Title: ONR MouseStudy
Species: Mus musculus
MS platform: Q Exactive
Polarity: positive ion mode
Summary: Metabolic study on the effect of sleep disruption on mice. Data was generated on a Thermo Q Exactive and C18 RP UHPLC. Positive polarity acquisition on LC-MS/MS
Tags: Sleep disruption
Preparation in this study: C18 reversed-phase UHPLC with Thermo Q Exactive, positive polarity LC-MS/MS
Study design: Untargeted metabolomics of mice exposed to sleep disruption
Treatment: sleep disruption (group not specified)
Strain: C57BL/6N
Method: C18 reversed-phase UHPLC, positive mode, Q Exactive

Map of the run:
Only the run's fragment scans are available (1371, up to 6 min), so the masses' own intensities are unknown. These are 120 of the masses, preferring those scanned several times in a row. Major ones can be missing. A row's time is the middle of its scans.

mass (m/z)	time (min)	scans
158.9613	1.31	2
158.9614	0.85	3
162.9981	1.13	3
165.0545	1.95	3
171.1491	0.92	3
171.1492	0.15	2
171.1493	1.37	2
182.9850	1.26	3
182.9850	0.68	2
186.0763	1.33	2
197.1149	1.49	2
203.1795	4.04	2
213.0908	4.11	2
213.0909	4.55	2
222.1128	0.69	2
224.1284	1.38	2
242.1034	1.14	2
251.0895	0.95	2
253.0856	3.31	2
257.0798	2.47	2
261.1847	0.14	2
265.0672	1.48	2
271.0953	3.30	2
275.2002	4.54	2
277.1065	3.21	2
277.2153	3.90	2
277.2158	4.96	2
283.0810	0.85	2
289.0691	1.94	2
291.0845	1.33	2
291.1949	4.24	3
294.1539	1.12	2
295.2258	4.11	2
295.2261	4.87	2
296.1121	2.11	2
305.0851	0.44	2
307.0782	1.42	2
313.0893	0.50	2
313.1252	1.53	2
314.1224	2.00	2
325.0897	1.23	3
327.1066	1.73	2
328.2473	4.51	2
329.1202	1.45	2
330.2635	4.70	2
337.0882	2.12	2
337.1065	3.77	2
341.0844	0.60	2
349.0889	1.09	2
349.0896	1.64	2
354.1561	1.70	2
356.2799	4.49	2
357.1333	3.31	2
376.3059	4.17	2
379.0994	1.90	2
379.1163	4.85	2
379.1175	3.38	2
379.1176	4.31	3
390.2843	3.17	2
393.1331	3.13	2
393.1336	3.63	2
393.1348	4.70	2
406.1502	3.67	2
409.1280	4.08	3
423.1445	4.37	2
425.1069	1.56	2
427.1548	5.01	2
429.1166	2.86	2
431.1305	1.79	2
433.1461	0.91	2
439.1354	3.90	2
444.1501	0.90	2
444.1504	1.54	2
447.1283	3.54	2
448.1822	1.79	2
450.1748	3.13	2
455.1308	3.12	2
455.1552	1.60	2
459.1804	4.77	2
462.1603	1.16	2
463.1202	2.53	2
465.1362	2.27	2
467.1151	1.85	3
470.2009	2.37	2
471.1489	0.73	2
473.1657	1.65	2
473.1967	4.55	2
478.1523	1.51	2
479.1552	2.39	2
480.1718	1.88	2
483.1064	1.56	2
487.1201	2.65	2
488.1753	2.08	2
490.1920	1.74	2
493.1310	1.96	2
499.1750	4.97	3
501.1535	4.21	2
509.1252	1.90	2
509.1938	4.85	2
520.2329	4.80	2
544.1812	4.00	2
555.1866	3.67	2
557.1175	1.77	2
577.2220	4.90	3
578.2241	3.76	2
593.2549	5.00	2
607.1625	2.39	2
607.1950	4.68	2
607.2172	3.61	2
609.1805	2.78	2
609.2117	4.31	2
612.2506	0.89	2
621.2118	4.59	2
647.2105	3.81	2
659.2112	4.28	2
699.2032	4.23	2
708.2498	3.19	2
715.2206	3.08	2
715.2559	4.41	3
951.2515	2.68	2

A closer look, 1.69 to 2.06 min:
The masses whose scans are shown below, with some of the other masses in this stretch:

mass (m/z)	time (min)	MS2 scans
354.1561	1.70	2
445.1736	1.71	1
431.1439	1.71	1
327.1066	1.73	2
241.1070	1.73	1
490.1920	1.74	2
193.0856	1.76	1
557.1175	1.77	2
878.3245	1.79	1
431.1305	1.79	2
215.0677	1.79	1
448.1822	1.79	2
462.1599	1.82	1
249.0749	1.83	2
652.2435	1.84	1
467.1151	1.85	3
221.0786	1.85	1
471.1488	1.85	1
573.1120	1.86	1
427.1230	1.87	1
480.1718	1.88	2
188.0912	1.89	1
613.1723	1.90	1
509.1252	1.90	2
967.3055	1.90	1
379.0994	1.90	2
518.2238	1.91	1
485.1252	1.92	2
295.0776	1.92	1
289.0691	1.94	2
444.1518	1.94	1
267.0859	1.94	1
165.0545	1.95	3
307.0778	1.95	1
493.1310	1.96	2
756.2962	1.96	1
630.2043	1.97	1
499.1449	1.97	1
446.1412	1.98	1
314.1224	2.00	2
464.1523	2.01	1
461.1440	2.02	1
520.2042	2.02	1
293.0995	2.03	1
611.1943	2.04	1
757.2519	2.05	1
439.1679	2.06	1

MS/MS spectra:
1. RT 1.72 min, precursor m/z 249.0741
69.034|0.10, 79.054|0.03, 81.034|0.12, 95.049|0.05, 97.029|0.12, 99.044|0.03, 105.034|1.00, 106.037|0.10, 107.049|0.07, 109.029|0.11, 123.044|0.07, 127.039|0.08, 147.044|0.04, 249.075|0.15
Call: Composition C13H13O5+; not identified further.
Chance of each structure:
  vacciniin, O=C(OCC1OC(O)C(O)C(O)C1O)c1ccccc1 as [M+H-2H2O]+ (0.09)
  O=C(OC1COC2C(O)C(O)OC12)c1ccccc1 as [M+H-H2O]+ (0.08)
  O=C(OC1C(O)C2COC(O2)C1O)c1ccccc1 as [M+H-H2O]+ (0.07)
  O=C(OC1COC2C(=O)COC12)c1ccccc1 as [M+H]+ (0.05)
  other (0.71)
Peaks:
  69.034 C4H5O+
  81.034 C5H5O+
  95.049 C6H7O+
  97.029 C5H5O2+
  105.034 C7H5O+
  107.049 C7H7O+
  109.029 C6H5O2+
  123.044 C7H7O2+
  127.039 C6H7O3+
  249.075 precursor

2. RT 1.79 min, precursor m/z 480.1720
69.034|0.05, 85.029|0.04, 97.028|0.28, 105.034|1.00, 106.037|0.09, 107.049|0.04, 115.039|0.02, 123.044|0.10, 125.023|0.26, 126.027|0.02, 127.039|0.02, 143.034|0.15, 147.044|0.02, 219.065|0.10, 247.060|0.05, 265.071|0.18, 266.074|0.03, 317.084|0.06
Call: C19H30NO13+; most likely C19H26O13 as [M+NH4]+. No structure assigned.
Peaks:
  69.034 C4H5O+
  97.028 C5H5O2+
  105.034 C7H5O+
  123.044 C7H7O2+
  125.023 C6H5O3+
  143.034 C6H7O4+
  219.065 C12H11O4+
  247.060 C13H11O5+

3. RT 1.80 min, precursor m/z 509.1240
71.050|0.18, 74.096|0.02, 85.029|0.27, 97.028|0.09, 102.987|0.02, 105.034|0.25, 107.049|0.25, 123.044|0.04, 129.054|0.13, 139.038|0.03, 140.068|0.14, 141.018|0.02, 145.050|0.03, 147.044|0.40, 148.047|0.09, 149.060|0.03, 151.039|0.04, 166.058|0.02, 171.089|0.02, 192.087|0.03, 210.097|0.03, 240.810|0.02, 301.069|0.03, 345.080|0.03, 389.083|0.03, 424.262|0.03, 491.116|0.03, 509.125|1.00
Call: Tentative formulas, best first: C18H25N2O15+, score 0.60. The first would be C18H24N2O15 as [M+H]+. If C18H25N2O15+: fragments: 491.116 C18H23N2O14+, 389.083 C14H17N2O11+, 210.097 C7H16NO6+, 192.087 C7H14NO5+, 151.039 C8H7O3+, 149.060 C9H9O2+, 145.050 C6H9O4+, 141.018 C6H5O4+, 139.038 C7H7O3+, 129.054 C6H9O3+, 123.044 C7H7O2+, 107.049 C7H7O+, 105.034 C7H5O+, 97.028 C5H5O2+, 85.029 C4H5O2+, 74.096 C4H12N+, 71.050 C4H7O+. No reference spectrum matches.

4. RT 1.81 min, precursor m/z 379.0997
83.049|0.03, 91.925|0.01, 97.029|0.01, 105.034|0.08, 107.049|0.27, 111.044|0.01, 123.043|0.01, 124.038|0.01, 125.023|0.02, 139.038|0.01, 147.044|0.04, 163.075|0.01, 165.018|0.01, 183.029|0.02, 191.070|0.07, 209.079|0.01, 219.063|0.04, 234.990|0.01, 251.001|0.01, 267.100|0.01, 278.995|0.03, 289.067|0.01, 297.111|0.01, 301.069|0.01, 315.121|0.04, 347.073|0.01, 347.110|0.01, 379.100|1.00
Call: C16H20NaO9+; most likely C16H20O9 as [M+Na]+. No structure assigned. This scan alone may not settle the call.
Chance of each structure for C16H20O9 [M+Na]+:
  COc1cc(C=CC(=O)O)ccc1OC1OC(CO)C(O)C(O)C1O (0.18)
  C=CC1C=C2CC(OC3OC(CO)C(O)C(O)C3O)OC=C2C(=O)O1 (0.05)
  COc1ccc(C=CC(=O)O)c(OC2OC(CO)C(O)C(O)C2O)c1 (0.04)
  other (0.73)
Peaks:
  83.049 C5H7O+
  105.034 C7H5O+
  107.049 C7H7O+
  125.023 C6H5O3+
  183.029 C8H7O5+
  191.070 C11H11O3+
  219.063 C10H12NaO4+
  267.100 C15H16NaO3+
  289.067 C13H14NaO6+
  347.073 C15H16NaO8+
  379.100 precursor

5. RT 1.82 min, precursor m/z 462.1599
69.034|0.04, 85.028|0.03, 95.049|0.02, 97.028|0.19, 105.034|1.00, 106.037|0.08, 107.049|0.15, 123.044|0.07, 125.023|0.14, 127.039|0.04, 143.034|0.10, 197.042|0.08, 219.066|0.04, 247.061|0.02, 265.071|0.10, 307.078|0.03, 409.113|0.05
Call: C19H28NO12+; most likely C19H24O12 as [M+NH4]+. No structure assigned.
Peaks:
  69.034 C4H5O+
  97.028 C5H5O2+
  105.034 C7H5O+
  107.049 C7H7O+
  123.044 C7H7O2+
  125.023 C6H5O3+
  127.039 C6H7O3+
  143.034 C6H7O4+
  265.071 C13H13O6+
  409.113 C19H21O10+

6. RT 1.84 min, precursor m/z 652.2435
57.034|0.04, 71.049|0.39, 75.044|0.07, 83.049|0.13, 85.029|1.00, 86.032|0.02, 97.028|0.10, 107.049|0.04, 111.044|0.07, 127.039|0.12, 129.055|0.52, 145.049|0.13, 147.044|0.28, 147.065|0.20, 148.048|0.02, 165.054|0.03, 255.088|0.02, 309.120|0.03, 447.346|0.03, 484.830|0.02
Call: Tentative formulas, best first: C27H42NO17+, score 0.59. The first would be C27H38O17 as [M+NH4]+. If C27H42NO17+: assigned ions: 147.065 C6H11O4+, 145.049 C6H9O4+, 129.055 C6H9O3+, 127.039 C6H7O3+, 111.044 C6H7O2+, 97.028 C5H5O2+, 85.029 C4H5O2+, 83.049 C5H7O+, 75.044 C3H7O2+, 71.049 C4H7O+, 57.034 C3H5O+. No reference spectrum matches.

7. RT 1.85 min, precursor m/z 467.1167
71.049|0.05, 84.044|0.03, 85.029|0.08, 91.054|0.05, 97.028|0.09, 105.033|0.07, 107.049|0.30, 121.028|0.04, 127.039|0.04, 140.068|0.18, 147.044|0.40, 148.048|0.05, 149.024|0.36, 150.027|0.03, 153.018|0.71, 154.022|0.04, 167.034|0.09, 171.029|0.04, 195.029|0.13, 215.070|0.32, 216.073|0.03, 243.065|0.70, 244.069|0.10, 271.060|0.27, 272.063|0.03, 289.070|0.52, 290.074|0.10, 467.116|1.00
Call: Appears at about the same time as scan 5, and together they fit one molecule, C19H24O12, as [M+NH4]+ there and [M+Na]+ here. Going by this scan only: Best ion formula, uncertain: C21H23O12+.
Peaks:
  71.049 C4H7O+
  85.029 C4H5O2+
  91.054 C7H7+
  97.028 C5H5O2+
  105.033 C7H5O+
  107.049 C7H7O+
  121.028 C7H5O2+
  127.039 C6H7O3+
  149.024 C8H5O3+
  153.018 C7H5O4+
  167.034 C8H7O4+
  171.029 C7H7O5+
  195.029 C9H7O5+
  215.070 C13H11O3+
  243.065 C14H11O4+
  271.060 C15H11O5+
  289.070 C15H13O6+
  467.116 precursor

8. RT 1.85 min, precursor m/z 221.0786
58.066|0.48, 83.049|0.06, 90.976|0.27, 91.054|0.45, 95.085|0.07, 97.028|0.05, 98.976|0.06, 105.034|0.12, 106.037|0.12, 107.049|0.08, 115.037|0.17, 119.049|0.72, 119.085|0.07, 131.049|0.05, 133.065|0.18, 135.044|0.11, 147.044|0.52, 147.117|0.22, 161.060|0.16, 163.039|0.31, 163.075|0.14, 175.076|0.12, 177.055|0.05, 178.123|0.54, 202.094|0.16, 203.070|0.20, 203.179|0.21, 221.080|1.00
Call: Best ion formula, uncertain: C10H14NaO4+. Another ion of the same compound would help confirm this.
Peaks:
  83.049 C5H7O+
  91.054 C7H7+
  95.085 C7H11+
  97.028 C5H5O2+
  105.034 C7H5O+
  107.049 C7H7O+
  115.037 C3H8NaO3+
  119.049 C8H7O+
  119.085 C9H11+
  131.049 C9H7O+
  133.065 C9H9O+
  135.044 C8H7O2+
  161.060 C10H9O2+
  163.075 C10H11O2+
  221.080 precursor

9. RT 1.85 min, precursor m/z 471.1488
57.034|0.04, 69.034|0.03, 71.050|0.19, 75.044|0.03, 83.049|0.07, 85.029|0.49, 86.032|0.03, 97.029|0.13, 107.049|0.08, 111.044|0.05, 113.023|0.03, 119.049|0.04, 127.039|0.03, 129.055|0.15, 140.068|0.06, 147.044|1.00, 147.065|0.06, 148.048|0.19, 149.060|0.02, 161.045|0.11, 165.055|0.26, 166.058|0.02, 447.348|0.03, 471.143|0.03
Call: Composition C21H27O12+; not identified further.
Peaks:
  71.050 C4H7O+
  83.049 C5H7O+
  85.029 C4H5O2+
  97.029 C5H5O2+
  107.049 C7H7O+
  111.044 C6H7O2+
  119.049 C8H7O+
  129.055 C6H9O3+
  147.065 C6H11O4+
  161.045 C6H9O5+
  165.055 C9H9O3+

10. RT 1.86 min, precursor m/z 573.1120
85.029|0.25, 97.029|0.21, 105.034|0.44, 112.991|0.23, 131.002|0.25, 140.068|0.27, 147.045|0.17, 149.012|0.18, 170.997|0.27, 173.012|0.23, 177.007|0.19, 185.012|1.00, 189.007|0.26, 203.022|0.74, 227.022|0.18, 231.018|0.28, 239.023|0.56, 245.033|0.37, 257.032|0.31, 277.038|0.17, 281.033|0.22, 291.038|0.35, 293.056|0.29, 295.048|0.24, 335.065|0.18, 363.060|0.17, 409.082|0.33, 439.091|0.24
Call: Fragments with one fitting formula: 85.029 C4H5O2+. No confident formula. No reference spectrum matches.

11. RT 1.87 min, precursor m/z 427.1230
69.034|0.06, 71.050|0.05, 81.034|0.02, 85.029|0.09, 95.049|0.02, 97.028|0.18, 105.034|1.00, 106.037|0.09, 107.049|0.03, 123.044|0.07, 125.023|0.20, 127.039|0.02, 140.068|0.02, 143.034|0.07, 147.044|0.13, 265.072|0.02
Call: Appears at about the same time as scan 2, and the two masses fit one molecule, C19H26O13, as [M+NH4]+ there and [M+H-2H2O]+ here. That would make the ion C19H23O11+.
Peaks:
  69.034 C4H5O+
  71.050 C4H7O+
  85.029 C4H5O2+
  97.028 C5H5O2+
  105.034 C7H5O+
  123.044 C7H7O2+
  125.023 C6H5O3+
  143.034 C6H7O4+

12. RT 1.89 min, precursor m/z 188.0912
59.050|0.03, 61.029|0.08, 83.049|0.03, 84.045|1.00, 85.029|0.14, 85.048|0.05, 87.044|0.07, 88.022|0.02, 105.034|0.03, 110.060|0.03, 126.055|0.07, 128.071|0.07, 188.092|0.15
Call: Composition C8H14NO4+; not identified further.
Chance of each structure for C8H15NO5 [M+H-H2O]+:
  2-(Acetylamino)-2,6-Dideoxy-Alpha-Galactopyranose, CC(=O)NC1C(O)OC(C)C(O)C1O (0.44)
  N-(3,4,5-trihydroxy-6-methyloxan-2-yl)acetamide, CC(=O)NC1OC(C)C(O)C(O)C1O (0.05)
  other (0.51)
Peaks:
  61.029 C2H5O2+
  84.045 C4H6NO+
  85.029 C4H5O2+
  87.044 C4H7O2+
  126.055 C6H8NO2+
  128.071 C6H10NO2+
  188.092 precursor

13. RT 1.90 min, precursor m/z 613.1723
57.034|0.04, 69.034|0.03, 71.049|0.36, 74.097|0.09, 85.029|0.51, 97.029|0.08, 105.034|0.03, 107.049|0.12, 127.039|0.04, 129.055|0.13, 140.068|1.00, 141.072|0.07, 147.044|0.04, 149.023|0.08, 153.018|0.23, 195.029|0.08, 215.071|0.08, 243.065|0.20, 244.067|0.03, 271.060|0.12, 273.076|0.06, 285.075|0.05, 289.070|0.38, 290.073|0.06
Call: Losses from the precursor: C12H20O10 to 289.070. Fragments with one fitting formula: 85.029 C4H5O2+, 74.097 C4H12N+. No confident formula. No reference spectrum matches.

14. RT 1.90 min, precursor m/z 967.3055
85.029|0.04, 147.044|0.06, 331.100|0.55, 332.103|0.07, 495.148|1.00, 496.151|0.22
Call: Best ion formula, uncertain: C35H60NaO29+. Another ion of the same compound would help confirm this.
Peaks:
  85.029 C4H5O2+
  331.100 C12H20NaO9+

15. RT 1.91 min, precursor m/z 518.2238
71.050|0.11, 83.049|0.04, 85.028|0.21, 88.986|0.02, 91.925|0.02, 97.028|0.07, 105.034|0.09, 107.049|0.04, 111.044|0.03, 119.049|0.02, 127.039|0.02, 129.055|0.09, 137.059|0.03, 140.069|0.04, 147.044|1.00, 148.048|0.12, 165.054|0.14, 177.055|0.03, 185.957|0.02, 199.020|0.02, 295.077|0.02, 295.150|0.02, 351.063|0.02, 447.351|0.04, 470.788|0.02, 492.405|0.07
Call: C23H36NO12+; most likely C23H32O12 as [M+NH4]+. No structure assigned.
Peaks:
  71.050 C4H7O+
  85.028 C4H5O2+
  97.028 C5H5O2+
  105.034 C7H5O+
  129.055 C6H9O3+
  165.054 C9H9O3+

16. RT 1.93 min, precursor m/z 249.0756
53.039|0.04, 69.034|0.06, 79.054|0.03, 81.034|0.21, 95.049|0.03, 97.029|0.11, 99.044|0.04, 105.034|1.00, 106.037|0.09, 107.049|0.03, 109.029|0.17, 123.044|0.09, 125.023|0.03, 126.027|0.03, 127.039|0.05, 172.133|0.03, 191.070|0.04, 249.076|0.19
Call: Composition C13H13O5+; not identified further.
Chance of each structure:
  vacciniin, O=C(OCC1OC(O)C(O)C(O)C1O)c1ccccc1 as [M+H-2H2O]+ (0.09)
  O=C(OC1COC2C(O)C(O)OC12)c1ccccc1 as [M+H-H2O]+ (0.08)
  O=C(OC1C(O)C2COC(O2)C1O)c1ccccc1 as [M+H-H2O]+ (0.07)
  O=C(OC1COC2C(=O)COC12)c1ccccc1 as [M+H]+ (0.05)
  other (0.71)
Peaks:
  53.039 C4H5+
  69.034 C4H5O+
  81.034 C5H5O+
  97.029 C5H5O2+
  105.034 C7H5O+
  109.029 C6H5O2+
  123.044 C7H7O2+
  127.039 C6H7O3+
  191.070 C11H11O3+
  249.076 precursor

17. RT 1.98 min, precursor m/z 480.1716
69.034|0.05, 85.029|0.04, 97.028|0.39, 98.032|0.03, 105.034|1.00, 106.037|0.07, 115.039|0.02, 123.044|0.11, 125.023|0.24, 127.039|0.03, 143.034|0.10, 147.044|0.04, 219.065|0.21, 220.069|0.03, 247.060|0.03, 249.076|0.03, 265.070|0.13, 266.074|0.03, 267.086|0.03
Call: C19H30NO13+; most likely C19H26O13 as [M+NH4]+. No structure assigned.
Peaks:
  69.034 C4H5O+
  97.028 C5H5O2+
  105.034 C7H5O+
  123.044 C7H7O2+
  125.023 C6H5O3+
  143.034 C6H7O4+
  219.065 C12H11O4+

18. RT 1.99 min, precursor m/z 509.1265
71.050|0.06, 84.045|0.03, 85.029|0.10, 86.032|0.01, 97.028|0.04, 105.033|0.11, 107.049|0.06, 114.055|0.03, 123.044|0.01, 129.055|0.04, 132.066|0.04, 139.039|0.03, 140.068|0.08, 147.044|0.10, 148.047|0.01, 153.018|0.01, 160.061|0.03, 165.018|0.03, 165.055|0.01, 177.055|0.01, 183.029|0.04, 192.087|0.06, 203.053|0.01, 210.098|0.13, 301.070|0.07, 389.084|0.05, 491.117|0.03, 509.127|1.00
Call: Losses from the precursor: H2O to 491.117. Fragments with one fitting formula: 132.066 C5H10NO3+, 114.055 C5H8NO2+, 85.029 C4H5O2+, 84.045 C4H6NO+, 71.050 C4H7O+. Often a marker: 84.045 (glutamate or glutamine fragment); isomers are possible. Tentative formulas, best first: C18H25N2O15+, score 0.26. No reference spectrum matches.

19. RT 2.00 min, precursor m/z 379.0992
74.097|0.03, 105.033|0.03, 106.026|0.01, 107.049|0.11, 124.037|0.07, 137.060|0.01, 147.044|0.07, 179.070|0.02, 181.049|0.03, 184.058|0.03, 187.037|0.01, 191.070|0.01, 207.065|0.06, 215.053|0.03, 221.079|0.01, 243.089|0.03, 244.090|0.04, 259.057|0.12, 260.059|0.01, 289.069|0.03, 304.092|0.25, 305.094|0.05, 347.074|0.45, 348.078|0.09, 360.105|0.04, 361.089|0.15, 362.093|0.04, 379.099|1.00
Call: Best ion formula, uncertain: C16H20NaO9+.
Peaks:
  105.033 C7H5O+
  107.049 C7H7O+
  181.049 C9H9O4+
  207.065 C11H11O4+
  215.053 C7H12NaO6+
  259.057 C12H12NaO5+
  289.069 C13H14NaO6+
  304.092 C14H17NaO6+•
  347.074 C15H16NaO8+
  361.089 C16H18NaO8+
  379.099 precursor

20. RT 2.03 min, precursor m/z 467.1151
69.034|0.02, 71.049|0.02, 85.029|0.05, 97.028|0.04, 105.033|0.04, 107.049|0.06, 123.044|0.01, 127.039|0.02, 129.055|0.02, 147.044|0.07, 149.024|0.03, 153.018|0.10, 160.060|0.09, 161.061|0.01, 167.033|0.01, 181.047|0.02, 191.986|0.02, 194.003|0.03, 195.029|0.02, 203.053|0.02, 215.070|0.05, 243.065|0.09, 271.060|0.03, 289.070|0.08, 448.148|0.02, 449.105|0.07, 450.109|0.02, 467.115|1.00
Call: This mass peaks at the same time as that of scan 5, and together they fit one molecule, C19H24O12, as [M+NH4]+ there and [M+Na]+ here. Without that clue: Best ion formula, uncertain: C21H23O12+.
Peaks:
  69.034 C4H5O+
  71.049 C4H7O+
  85.029 C4H5O2+
  97.028 C5H5O2+
  105.033 C7H5O+
  107.049 C7H7O+
  123.044 C7H7O2+
  127.039 C6H7O3+
  129.055 C6H9O3+
  149.024 C8H5O3+
  153.018 C7H5O4+
  167.033 C8H7O4+
  195.029 C9H7O5+
  215.070 C13H11O3+
  243.065 C14H11O4+
  271.060 C15H11O5+
  289.070 C15H13O6+
  449.105 C21H21O11+
  467.115 precursor

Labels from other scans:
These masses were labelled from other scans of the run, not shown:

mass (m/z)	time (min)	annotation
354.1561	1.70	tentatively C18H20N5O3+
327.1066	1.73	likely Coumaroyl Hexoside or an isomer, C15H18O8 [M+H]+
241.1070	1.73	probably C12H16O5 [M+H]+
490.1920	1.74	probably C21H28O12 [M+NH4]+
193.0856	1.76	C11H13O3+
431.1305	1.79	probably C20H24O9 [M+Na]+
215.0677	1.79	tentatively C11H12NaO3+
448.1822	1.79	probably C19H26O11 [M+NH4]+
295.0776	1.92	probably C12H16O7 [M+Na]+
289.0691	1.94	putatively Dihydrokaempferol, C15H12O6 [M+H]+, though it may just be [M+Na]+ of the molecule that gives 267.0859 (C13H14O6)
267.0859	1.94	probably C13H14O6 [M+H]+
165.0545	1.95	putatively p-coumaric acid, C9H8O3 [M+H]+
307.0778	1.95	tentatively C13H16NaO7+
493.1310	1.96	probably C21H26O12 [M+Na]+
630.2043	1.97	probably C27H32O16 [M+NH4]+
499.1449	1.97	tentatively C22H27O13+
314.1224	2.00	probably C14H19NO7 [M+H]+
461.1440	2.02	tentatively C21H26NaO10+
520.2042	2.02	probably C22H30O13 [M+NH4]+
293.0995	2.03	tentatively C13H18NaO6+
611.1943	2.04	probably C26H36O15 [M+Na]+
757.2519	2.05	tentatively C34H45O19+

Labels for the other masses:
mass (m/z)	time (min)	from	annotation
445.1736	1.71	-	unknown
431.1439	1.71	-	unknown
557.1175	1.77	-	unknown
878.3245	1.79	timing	probably [2M+NH4]+ of the molecule that gives 448.1822 (C19H26O11)
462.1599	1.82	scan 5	probably C19H24O12 [M+NH4]+
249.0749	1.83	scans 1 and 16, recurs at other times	C13H13O5+ (perhaps background, or a peak's tail)
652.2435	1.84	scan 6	unknown
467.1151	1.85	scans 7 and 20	tentatively C21H23O12+
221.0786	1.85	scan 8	tentatively C10H14NaO4+
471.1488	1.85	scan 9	C21H27O12+
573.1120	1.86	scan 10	unknown
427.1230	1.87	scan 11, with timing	probably [M+H-2H2O]+ of the molecule that gives 480.1718 (C19H26O13)
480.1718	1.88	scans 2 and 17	probably C19H26O13 [M+NH4]+
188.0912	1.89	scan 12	C8H14NO4+
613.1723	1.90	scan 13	unknown
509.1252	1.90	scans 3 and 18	unknown
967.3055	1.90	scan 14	tentatively C35H60NaO29+
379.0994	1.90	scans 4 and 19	probably C16H20O9 [M+Na]+
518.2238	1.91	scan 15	probably C23H32O12 [M+NH4]+
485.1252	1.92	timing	probably [M+Na]+ of the molecule that gives 480.1718 (C19H26O13)
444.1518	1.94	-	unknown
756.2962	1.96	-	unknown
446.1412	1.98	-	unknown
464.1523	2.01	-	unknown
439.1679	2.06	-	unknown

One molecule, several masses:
- At 1.79 min, 2 masses probably come from one molecule, C19H26O11: 448.1822 [M+NH4]+ and 878.3245 [2M+NH4]+.
- At 1.88 min, 3 masses probably come from one molecule, C19H26O13: 480.1718 [M+NH4]+, 485.1252 [M+Na]+ and 427.1230 [M+H-2H2O]+.